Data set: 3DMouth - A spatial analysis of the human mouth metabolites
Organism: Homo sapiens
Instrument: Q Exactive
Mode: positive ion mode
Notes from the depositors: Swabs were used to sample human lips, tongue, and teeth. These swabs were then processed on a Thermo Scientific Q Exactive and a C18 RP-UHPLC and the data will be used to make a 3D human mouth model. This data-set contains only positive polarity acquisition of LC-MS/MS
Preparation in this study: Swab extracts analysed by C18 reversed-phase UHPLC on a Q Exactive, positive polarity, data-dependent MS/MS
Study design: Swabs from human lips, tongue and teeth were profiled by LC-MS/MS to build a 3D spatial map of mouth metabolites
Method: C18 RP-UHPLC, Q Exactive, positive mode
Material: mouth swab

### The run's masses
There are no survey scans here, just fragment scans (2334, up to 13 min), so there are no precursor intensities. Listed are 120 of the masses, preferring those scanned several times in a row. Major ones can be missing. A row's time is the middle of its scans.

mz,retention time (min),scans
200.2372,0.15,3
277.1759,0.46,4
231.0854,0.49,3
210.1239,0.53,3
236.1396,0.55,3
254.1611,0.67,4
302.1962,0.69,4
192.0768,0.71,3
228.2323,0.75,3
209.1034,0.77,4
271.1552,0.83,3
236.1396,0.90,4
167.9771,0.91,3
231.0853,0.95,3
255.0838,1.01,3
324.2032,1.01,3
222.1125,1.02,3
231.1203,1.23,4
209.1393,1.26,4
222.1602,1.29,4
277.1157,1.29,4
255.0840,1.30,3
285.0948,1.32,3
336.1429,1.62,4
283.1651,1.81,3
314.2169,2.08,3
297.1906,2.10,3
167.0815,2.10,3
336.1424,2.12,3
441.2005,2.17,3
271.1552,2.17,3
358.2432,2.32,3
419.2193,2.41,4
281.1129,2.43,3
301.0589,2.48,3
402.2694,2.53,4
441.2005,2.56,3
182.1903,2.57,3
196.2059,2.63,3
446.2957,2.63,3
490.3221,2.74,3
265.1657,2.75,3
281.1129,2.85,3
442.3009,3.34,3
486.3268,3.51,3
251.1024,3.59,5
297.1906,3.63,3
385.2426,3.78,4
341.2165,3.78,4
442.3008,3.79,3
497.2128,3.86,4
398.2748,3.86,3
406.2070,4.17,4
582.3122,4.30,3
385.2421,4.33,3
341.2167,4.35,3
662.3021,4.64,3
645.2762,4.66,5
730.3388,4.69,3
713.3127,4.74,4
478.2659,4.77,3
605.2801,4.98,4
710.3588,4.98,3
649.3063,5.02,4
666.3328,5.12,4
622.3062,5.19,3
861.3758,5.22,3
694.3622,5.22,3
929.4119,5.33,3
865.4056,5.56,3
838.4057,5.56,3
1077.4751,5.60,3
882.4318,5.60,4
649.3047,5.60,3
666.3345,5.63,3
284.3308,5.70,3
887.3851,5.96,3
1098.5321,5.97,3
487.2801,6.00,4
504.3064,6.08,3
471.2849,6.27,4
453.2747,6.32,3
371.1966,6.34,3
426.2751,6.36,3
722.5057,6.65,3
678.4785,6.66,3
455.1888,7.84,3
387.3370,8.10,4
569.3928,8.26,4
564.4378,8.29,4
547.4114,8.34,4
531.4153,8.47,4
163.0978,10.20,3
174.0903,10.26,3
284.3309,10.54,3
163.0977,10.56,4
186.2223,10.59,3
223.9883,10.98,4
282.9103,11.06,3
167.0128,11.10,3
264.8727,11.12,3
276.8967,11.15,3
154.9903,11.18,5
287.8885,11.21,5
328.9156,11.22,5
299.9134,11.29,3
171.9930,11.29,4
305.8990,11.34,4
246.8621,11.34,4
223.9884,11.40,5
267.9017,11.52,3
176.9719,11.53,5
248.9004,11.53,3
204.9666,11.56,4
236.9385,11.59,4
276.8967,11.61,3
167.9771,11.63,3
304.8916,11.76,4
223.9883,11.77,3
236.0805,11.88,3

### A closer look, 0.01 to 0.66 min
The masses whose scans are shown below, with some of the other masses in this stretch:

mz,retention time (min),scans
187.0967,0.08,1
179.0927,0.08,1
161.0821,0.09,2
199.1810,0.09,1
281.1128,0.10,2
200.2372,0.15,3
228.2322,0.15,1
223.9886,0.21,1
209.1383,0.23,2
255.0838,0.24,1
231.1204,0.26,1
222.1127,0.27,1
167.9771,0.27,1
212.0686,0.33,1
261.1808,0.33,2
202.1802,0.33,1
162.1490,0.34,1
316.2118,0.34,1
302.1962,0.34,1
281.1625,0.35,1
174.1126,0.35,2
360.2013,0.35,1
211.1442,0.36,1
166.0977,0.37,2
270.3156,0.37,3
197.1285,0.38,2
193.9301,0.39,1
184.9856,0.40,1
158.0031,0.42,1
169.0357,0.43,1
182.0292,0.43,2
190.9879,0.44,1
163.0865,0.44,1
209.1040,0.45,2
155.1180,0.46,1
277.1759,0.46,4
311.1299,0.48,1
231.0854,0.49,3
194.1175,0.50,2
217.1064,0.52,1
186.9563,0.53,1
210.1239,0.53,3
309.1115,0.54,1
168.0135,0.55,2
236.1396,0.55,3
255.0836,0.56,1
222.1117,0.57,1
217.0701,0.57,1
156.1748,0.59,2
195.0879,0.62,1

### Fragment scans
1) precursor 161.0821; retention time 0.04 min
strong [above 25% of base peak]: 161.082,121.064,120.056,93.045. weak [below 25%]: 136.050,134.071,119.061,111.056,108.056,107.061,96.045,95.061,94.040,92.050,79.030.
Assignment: Ion formula C8H9N4+; adduct and structure open. Confidence 1.00.
Peak assignments:
  161.082 = precursor
  134.071 = C7H8N3+ (loss of HCN)
  120.056 = C6H6N3+ (loss of C2H3N)
  119.061 = C7H7N2+ (loss of CH2N2)
  108.056 = C5H6N3+ (loss of C3H3N)
  107.061 = C6H7N2+ (loss of C2H2N2)
  95.061 = C5H7N2+ (loss of C3H2N2)
  94.040 = C4H4N3+ (loss of C4H5N)
  93.045 = C5H5N2+ (loss of C3H4N2)
  92.050 = C6H6N+ (loss of C2H3N3)
  79.030 = C4H3N2+ (loss of C4H6N2)

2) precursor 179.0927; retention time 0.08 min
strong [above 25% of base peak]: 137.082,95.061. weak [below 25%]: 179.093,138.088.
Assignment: Ion C8H11N4O+, likely [M+H]+ of C8H10N4O; structure open. Confidence 0.91.
Peak assignments:
  179.093 = precursor
  137.082 = C6H9N4+ (loss of C2H2O)
  95.061 = C5H7N2+ (loss of C3H4N2O)

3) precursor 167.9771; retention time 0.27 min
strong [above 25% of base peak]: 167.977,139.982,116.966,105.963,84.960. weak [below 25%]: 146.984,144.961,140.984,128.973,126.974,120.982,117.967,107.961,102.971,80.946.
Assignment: Reads as inorganic or metal-containing ion. Confidence 0.80.

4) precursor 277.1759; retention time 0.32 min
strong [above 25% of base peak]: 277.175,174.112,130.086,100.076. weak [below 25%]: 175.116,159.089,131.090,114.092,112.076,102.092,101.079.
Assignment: Ion C12H25N2O5+, likely [M+H]+ of C12H24N2O5; structure open. Confidence 0.92. Class: Oxazinanes.
Structure candidates for C12H24N2O5 [M+H]+, most likely first:
  [O-][N+]1(CCOCC[N+]2([O-])CCOCC2)CCOCC1 (in silico), p=0.15
  4-[2-(2-morpholin-4-yloxyethoxy)ethoxy]morpholine, C(CON1CCOCC1)OCCON1CCOCC1, p=0.04
  something else, p=0.81
Peak assignments:
  277.175 = precursor
  174.112 = C8H16NO3+
  130.086 = C6H12NO2+
  114.092 = C6H12NO+
  112.076 = C6H10NO+
  102.092 = C5H12NO+
  100.076 = C5H10NO+

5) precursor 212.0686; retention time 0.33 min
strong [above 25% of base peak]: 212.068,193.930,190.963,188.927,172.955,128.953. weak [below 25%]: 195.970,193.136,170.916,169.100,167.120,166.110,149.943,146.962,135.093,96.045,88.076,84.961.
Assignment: Tentative composition C8H15KNO3+. Another ion of the same compound would help confirm this.

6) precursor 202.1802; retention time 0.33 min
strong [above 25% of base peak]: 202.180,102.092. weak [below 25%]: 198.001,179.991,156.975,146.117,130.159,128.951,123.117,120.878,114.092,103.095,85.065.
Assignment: [M+H]+ of C11H23NO2. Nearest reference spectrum 4-Hydroxy-1-(2-hydroxyethyl)-2,2,6,6-tetramethylpiperidine, CC1(C)CC(O)CC(C)(C)N1CCO; the fit is partial, so an isomer is as likely.
Peak assignments:
  202.180 = precursor
  146.117 = C7H16NO2+ (loss of C4H8)
  123.117 = C9H15+
  102.092 = C5H12NO+
  85.065 = C5H9O+

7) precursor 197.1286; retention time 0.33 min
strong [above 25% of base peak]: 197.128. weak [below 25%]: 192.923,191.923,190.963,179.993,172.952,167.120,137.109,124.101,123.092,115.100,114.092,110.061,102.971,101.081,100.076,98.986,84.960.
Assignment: Ion formula C10H17N2O2+; adduct and structure open. Confidence 0.91.
Peak assignments:
  197.128 = precursor
  137.109 = C8H13N2+ (loss of C2H4O2)
  123.092 = C7H11N2+ (loss of C3H6O2)
  114.092 = C6H12NO+ (loss of C4H5NO)
  110.061 = C6H8NO+ (loss of C4H9NO)
  100.076 = C5H10NO+ (loss of C5H7NO)

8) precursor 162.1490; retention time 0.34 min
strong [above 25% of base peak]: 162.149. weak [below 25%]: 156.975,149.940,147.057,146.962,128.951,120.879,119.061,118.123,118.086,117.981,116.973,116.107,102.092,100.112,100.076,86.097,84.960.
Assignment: [M]+ of C8H20NO2; best candidate, uncertain: diethyl-bis(2-hydroxyethyl)azanium, CC[N+](CC)(CCO)CCO.

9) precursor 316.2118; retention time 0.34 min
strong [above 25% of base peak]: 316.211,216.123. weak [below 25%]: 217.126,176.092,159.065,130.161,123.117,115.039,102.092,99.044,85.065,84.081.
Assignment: [M+H]+ of C16H29NO5; best candidate, uncertain: COC(=O)CCC(=O)OCCN1C(C)(C)CC(O)CC1(C)C. Confidence 0.65.
Structure candidates for C16H29NO5 [M+H]+, most likely first:
  COC(=O)CCC(=O)OCCN1C(C)(C)CC(O)CC1(C)C, p=0.65
  C=C(CC(=O)OC)OOCCN1C(C)(C)CC(O)CC1(C)C, p=0.06
  COC(=O)CCC(=O)OCCN1C(C)(C)CCC(O)C1(C)C, p=0.03
  something else, p=0.26
Peak assignments:
  316.211 = precursor
  216.123 = C10H18NO4+
  176.092 = C7H14NO4+
  159.065 = C7H11O4+
  130.161 = C8H20N+
  123.117 = C9H15+
  115.039 = C5H7O3+
  102.092 = C5H12NO+
  99.044 = C5H7O2+
  85.065 = C5H9O+
  84.081 = C5H10N+

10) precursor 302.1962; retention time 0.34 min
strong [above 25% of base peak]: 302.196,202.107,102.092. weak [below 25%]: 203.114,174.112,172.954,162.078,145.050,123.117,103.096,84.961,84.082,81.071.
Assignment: [M+H]+ of C15H27NO5; best candidate, uncertain: CC1(C)CC(O)CC(C)(C)N1CCOC(=O)CCC(=O)O. Confidence 0.50.
Structure candidates for C15H27NO5 [M+H]+, most likely first:
  CC1(C)CC(O)CC(C)(C)N1CCOC(=O)CCC(=O)O, p=0.50
  something else, p=0.50
Peak assignments:
  302.196 = precursor
  202.107 = C9H16NO4+
  174.112 = C8H16NO3+
  162.078 = C6H12NO4+
  145.050 = C6H9O4+
  123.117 = C9H15+
  102.092 = C5H12NO+
  84.082 = C5H10N+
  81.071 = C6H9+

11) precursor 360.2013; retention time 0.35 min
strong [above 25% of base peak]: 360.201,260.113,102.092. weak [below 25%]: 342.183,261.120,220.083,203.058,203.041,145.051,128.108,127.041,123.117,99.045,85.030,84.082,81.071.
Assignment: Tentative composition C17H30NO7+. A better scan would help confirm this. Confidence 0.83.
Peak assignments:
  360.201 = precursor
  260.113 = C11H18NO6+
  220.083 = C8H14NO6+
  145.051 = C6H9O4+
  128.108 = C7H14NO+
  127.041 = C6H7O3+
  123.117 = C9H15+
  102.092 = C5H12NO+
  99.045 = C5H7O2+
  85.030 = C4H5O2+
  84.082 = C5H10N+
  81.071 = C6H9+

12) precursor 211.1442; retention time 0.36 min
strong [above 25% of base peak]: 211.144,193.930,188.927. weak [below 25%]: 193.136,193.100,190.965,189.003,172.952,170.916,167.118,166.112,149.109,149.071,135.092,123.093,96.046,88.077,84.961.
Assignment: Ion C11H19N2O2+, likely [M+H]+ of C11H18N2O2; structure open.

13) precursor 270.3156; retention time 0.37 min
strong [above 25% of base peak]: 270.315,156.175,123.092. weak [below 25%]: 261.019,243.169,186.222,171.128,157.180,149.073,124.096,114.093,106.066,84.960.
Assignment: Tentative composition C18H40N+. Confidence 0.60.
Structure candidates for C18H40N [M]+, most likely first:
  dihexyl(dipropyl)azanium, CCCCCC[N+](CCC)(CCC)CCCCCC, p=0.27
  something else, p=0.73
Peak assignments:
  270.315 = precursor
  186.222 = C12H28N+ (loss of C6H12)
  156.175 = C10H22N+

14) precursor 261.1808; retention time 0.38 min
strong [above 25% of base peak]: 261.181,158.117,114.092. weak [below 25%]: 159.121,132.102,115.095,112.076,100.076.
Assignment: Ion C12H25N2O4+, likely [M+H]+ of C12H24N2O4; structure open. Confidence 0.97.
Structure candidates for C12H24N2O4 [M+H]+, most likely first:
  [O-][N+]1(CCOCCN2CCOCC2)CCOCC1 (in silico), p=0.12
  something else, p=0.88
Peak assignments:
  261.181 = precursor
  158.117 = C8H16NO2+
  132.102 = C6H14NO2+
  114.092 = C6H12NO+
  112.076 = C6H10NO+
  100.076 = C5H10NO+

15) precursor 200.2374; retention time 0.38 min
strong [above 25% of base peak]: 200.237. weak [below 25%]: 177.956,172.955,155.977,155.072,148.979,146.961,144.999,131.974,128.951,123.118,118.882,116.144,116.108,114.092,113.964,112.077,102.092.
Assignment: Tentative composition C13H30N+. A better scan would help confirm this.

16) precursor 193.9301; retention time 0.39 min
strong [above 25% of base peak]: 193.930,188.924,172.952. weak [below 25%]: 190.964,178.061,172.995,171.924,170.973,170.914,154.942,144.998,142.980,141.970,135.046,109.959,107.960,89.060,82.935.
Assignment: Probably not a sample metabolite as such: iron adduct ion, FeC3H5NO3Cl+. Confidence 0.96.

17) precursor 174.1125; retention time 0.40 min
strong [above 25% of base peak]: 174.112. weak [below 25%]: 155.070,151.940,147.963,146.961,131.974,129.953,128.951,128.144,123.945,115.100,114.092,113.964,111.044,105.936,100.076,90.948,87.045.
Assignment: Ion C8H16NO3+, likely [M+H]+ of C8H15NO3; structure open.

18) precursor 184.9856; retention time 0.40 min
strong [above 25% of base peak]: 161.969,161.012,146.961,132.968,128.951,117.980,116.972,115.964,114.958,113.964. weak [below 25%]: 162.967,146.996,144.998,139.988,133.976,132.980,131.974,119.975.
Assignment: Reads as inorganic or metal-containing ion. Confidence 0.80.

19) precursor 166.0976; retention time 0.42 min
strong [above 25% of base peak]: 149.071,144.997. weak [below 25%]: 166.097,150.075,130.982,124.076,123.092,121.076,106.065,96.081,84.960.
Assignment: Ion C8H12N3O+, likely [M+H]+ of C8H11N3O; structure open. Confidence 0.94.
Structure candidates for C8H11N3O [M+H]+, most likely first:
  (3-amino-4-methylphenyl)urea, Cc1ccc(NC(N)=O)cc1N, p=0.17
  (5-amino-2-methylphenyl)urea, Cc1ccc(N)cc1NC(N)=O, p=0.03
  something else, p=0.80
Peak assignments:
  166.097 = precursor
  149.071 = C8H9N2O+ (loss of NH3)
  124.076 = C7H10NO+ (loss of CH2N2)
  123.092 = C7H11N2+ (loss of HNCO)
  121.076 = C7H9N2+ (loss of CH3NO)
  106.065 = C7H8N+ (loss of CH4N2O)
  96.081 = C6H10N+ (loss of C2H2N2O)

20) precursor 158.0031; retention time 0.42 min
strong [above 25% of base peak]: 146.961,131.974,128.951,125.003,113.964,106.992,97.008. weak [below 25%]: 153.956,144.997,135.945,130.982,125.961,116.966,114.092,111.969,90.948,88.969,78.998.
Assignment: Reads as inorganic or metal-containing ion. Confidence 0.80.

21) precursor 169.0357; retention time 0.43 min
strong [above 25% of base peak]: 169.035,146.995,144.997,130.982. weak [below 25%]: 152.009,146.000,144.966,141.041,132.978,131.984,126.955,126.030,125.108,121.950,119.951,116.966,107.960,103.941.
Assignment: Ion formula C5H5N4O3+; adduct and structure open. Much of the strong signal is not assigned to this ion.

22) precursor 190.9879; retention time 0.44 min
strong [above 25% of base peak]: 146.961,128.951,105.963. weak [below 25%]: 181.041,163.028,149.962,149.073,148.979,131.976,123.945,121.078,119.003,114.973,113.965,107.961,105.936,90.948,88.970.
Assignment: Reads as inorganic or metal-containing ion. Confidence 0.80.

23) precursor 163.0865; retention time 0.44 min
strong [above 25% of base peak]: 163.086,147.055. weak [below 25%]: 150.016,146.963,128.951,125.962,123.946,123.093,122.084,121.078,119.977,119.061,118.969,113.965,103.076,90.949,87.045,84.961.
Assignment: Ion C9H11N2O+, likely [M+H]+ of C9H10N2O; structure open. Confidence 0.84.
Peak assignments:
  163.086 = precursor
  147.055 = C8H7N2O+ (loss of CH4)
  121.078 = C7H9N2+ (loss of C2H2O)
  119.061 = C7H7N2+ (loss of C2H4O)

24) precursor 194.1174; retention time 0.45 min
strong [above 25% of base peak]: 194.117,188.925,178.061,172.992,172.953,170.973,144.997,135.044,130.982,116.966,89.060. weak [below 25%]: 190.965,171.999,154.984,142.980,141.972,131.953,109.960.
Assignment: Tentative composition C11H16NO2+. Much of the strong signal is not assigned to this ion.

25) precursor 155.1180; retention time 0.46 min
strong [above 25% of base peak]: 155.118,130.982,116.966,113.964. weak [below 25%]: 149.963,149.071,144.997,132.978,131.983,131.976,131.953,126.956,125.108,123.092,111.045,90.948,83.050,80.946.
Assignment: Ion C8H15N2O+, likely [M+H]+ of C8H14N2O; structure open. Much of the strong signal is not assigned to this ion.

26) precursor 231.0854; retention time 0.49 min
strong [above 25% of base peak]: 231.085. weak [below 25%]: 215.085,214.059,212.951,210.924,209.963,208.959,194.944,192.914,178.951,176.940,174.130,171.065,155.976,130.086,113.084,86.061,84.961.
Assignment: Tentative composition C9H12N4NaO2+. Another ion of the same compound would help confirm this.

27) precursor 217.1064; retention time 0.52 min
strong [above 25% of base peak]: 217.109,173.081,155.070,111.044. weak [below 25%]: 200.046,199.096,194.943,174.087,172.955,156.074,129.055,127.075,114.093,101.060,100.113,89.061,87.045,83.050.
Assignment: Ion formula C10H17O5+; adduct and structure open. Confidence 0.99.
Peak assignments:
  217.109 = precursor
  199.096 = C10H15O4+ (loss of H2O)
  173.081 = C8H13O4+ (loss of C2H4O)
  129.055 = C6H9O3+ (loss of C4H8O2)
  127.075 = C7H11O2+ (loss of C3H6O3)
  111.044 = C6H7O2+
  101.060 = C5H9O2+
  89.061 = C4H9O2+
  87.045 = C4H7O2+
  83.050 = C5H7O+

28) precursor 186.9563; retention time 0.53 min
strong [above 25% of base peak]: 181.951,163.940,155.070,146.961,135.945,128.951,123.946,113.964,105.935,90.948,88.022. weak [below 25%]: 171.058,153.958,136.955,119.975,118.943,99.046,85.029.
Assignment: Reads as inorganic or metal-containing ion. Confidence 0.80.

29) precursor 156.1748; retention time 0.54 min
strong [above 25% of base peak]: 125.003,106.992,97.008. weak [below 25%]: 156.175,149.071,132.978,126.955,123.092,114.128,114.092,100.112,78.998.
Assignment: Ion formula C10H22N+; adduct and structure open. Much of the strong signal is not assigned to this ion.

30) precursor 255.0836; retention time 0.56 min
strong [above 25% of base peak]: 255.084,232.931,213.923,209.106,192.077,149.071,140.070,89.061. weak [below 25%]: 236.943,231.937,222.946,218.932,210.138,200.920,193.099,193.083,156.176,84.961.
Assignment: Tentative composition C10H16NaO6+. Another ion of the same compound would help confirm this. Much of the strong signal is not assigned to this ion.

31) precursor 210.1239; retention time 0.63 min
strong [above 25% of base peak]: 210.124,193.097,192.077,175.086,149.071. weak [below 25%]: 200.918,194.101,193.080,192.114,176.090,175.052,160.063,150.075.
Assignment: Ion C10H16N3O2+, likely [M+H]+ of C10H15N3O2; structure open. Confidence 0.98. Class: Benzene and substituted derivatives.
Peak assignments:
  210.124 = precursor
  193.097 = C10H13N2O2+ (loss of NH3)
  192.114 = C10H14N3O+ (loss of H2O)
  175.086 = C10H11N2O+ (loss of H2O + NH3)
  149.071 = C8H9N2O+ (loss of C2H7NO)

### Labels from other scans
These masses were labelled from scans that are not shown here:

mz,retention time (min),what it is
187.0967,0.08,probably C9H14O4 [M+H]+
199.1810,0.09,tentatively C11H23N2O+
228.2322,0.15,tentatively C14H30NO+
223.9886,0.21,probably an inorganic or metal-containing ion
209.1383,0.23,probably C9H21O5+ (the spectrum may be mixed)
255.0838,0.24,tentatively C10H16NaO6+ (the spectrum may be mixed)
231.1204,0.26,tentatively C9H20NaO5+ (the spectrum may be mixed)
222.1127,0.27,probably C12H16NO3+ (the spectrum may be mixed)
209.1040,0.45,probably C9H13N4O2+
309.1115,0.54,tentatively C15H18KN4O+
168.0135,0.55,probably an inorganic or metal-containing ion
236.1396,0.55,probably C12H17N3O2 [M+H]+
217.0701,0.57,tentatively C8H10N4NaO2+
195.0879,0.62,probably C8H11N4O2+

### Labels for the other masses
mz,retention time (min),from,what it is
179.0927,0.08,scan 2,probably C8H10N4O [M+H]+
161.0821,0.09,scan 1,C8H9N4+
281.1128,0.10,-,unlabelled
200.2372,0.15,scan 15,tentatively C13H30N+
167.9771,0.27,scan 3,probably an inorganic or metal-containing ion
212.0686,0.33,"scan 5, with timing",probably [M+K]+ of the molecule that gives 174.1126 (C8H15NO3)
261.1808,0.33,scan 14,probably C12H24N2O4 [M+H]+
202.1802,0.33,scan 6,"tentatively 4-Hydroxy-1-(2-hydroxyethyl)-2,2,6,6-tetramethylpiperidine or an isomer, C11H23NO2 [M+H]+, usually a lab contaminant"
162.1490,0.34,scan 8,"tentatively diethyl-bis(2-hydroxyethyl)azanium, C8H20NO2 [M]+"
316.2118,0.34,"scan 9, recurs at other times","tentatively COC(=O)CCC(=O)OCCN1C(C)(C)CC(O)CC1(C)C, C16H29NO5 [M+H]+, usually a lab contaminant (perhaps background, or a peak's tail)"
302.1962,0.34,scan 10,"tentatively CC1(C)CC(O)CC(C)(C)N1CCOC(=O)CCC(=O)O, C15H27NO5 [M+H]+, usually a lab contaminant"
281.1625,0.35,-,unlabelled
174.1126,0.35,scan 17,probably C8H15NO3 [M+H]+
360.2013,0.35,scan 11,tentatively C17H30NO7+
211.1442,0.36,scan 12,probably C11H18N2O2 [M+H]+
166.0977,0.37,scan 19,probably C8H11N3O [M+H]+
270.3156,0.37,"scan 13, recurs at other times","tentatively C18H40N+ (perhaps background, or a peak's tail)"
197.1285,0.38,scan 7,C10H17N2O2+
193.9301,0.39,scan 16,probably an iron adduct ion
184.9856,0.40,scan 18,probably an inorganic or metal-containing ion
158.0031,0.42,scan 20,probably an inorganic or metal-containing ion
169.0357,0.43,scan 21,probably C5H5N4O3+ (the spectrum may be mixed)
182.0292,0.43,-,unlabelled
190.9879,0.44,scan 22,probably an inorganic or metal-containing ion
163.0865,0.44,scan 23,probably C9H10N2O [M+H]+
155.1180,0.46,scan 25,probably C8H14N2O [M+H]+ (the spectrum may be mixed)
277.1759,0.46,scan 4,probably C12H24N2O5 [M+H]+
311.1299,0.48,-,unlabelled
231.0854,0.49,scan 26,tentatively C9H12N4NaO2+
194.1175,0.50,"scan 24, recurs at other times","tentatively C11H16NO2+ (the spectrum may be mixed) (perhaps background, or a peak's tail)"
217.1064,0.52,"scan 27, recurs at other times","C10H17O5+ (perhaps background, or a peak's tail)"
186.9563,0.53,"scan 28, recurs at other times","probably an inorganic or metal-containing ion (perhaps background, or a peak's tail)"
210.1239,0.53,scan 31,probably C10H15N3O2 [M+H]+
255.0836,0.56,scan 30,tentatively C10H16NaO6+ (the spectrum may be mixed)
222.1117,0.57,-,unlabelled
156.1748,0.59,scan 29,probably C10H22N+ (the spectrum may be mixed)

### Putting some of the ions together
- At 0.35 min, 2 masses probably come from one molecule, C8H15NO3: 174.1126 [M+H]+ and 212.0686 [M+K]+.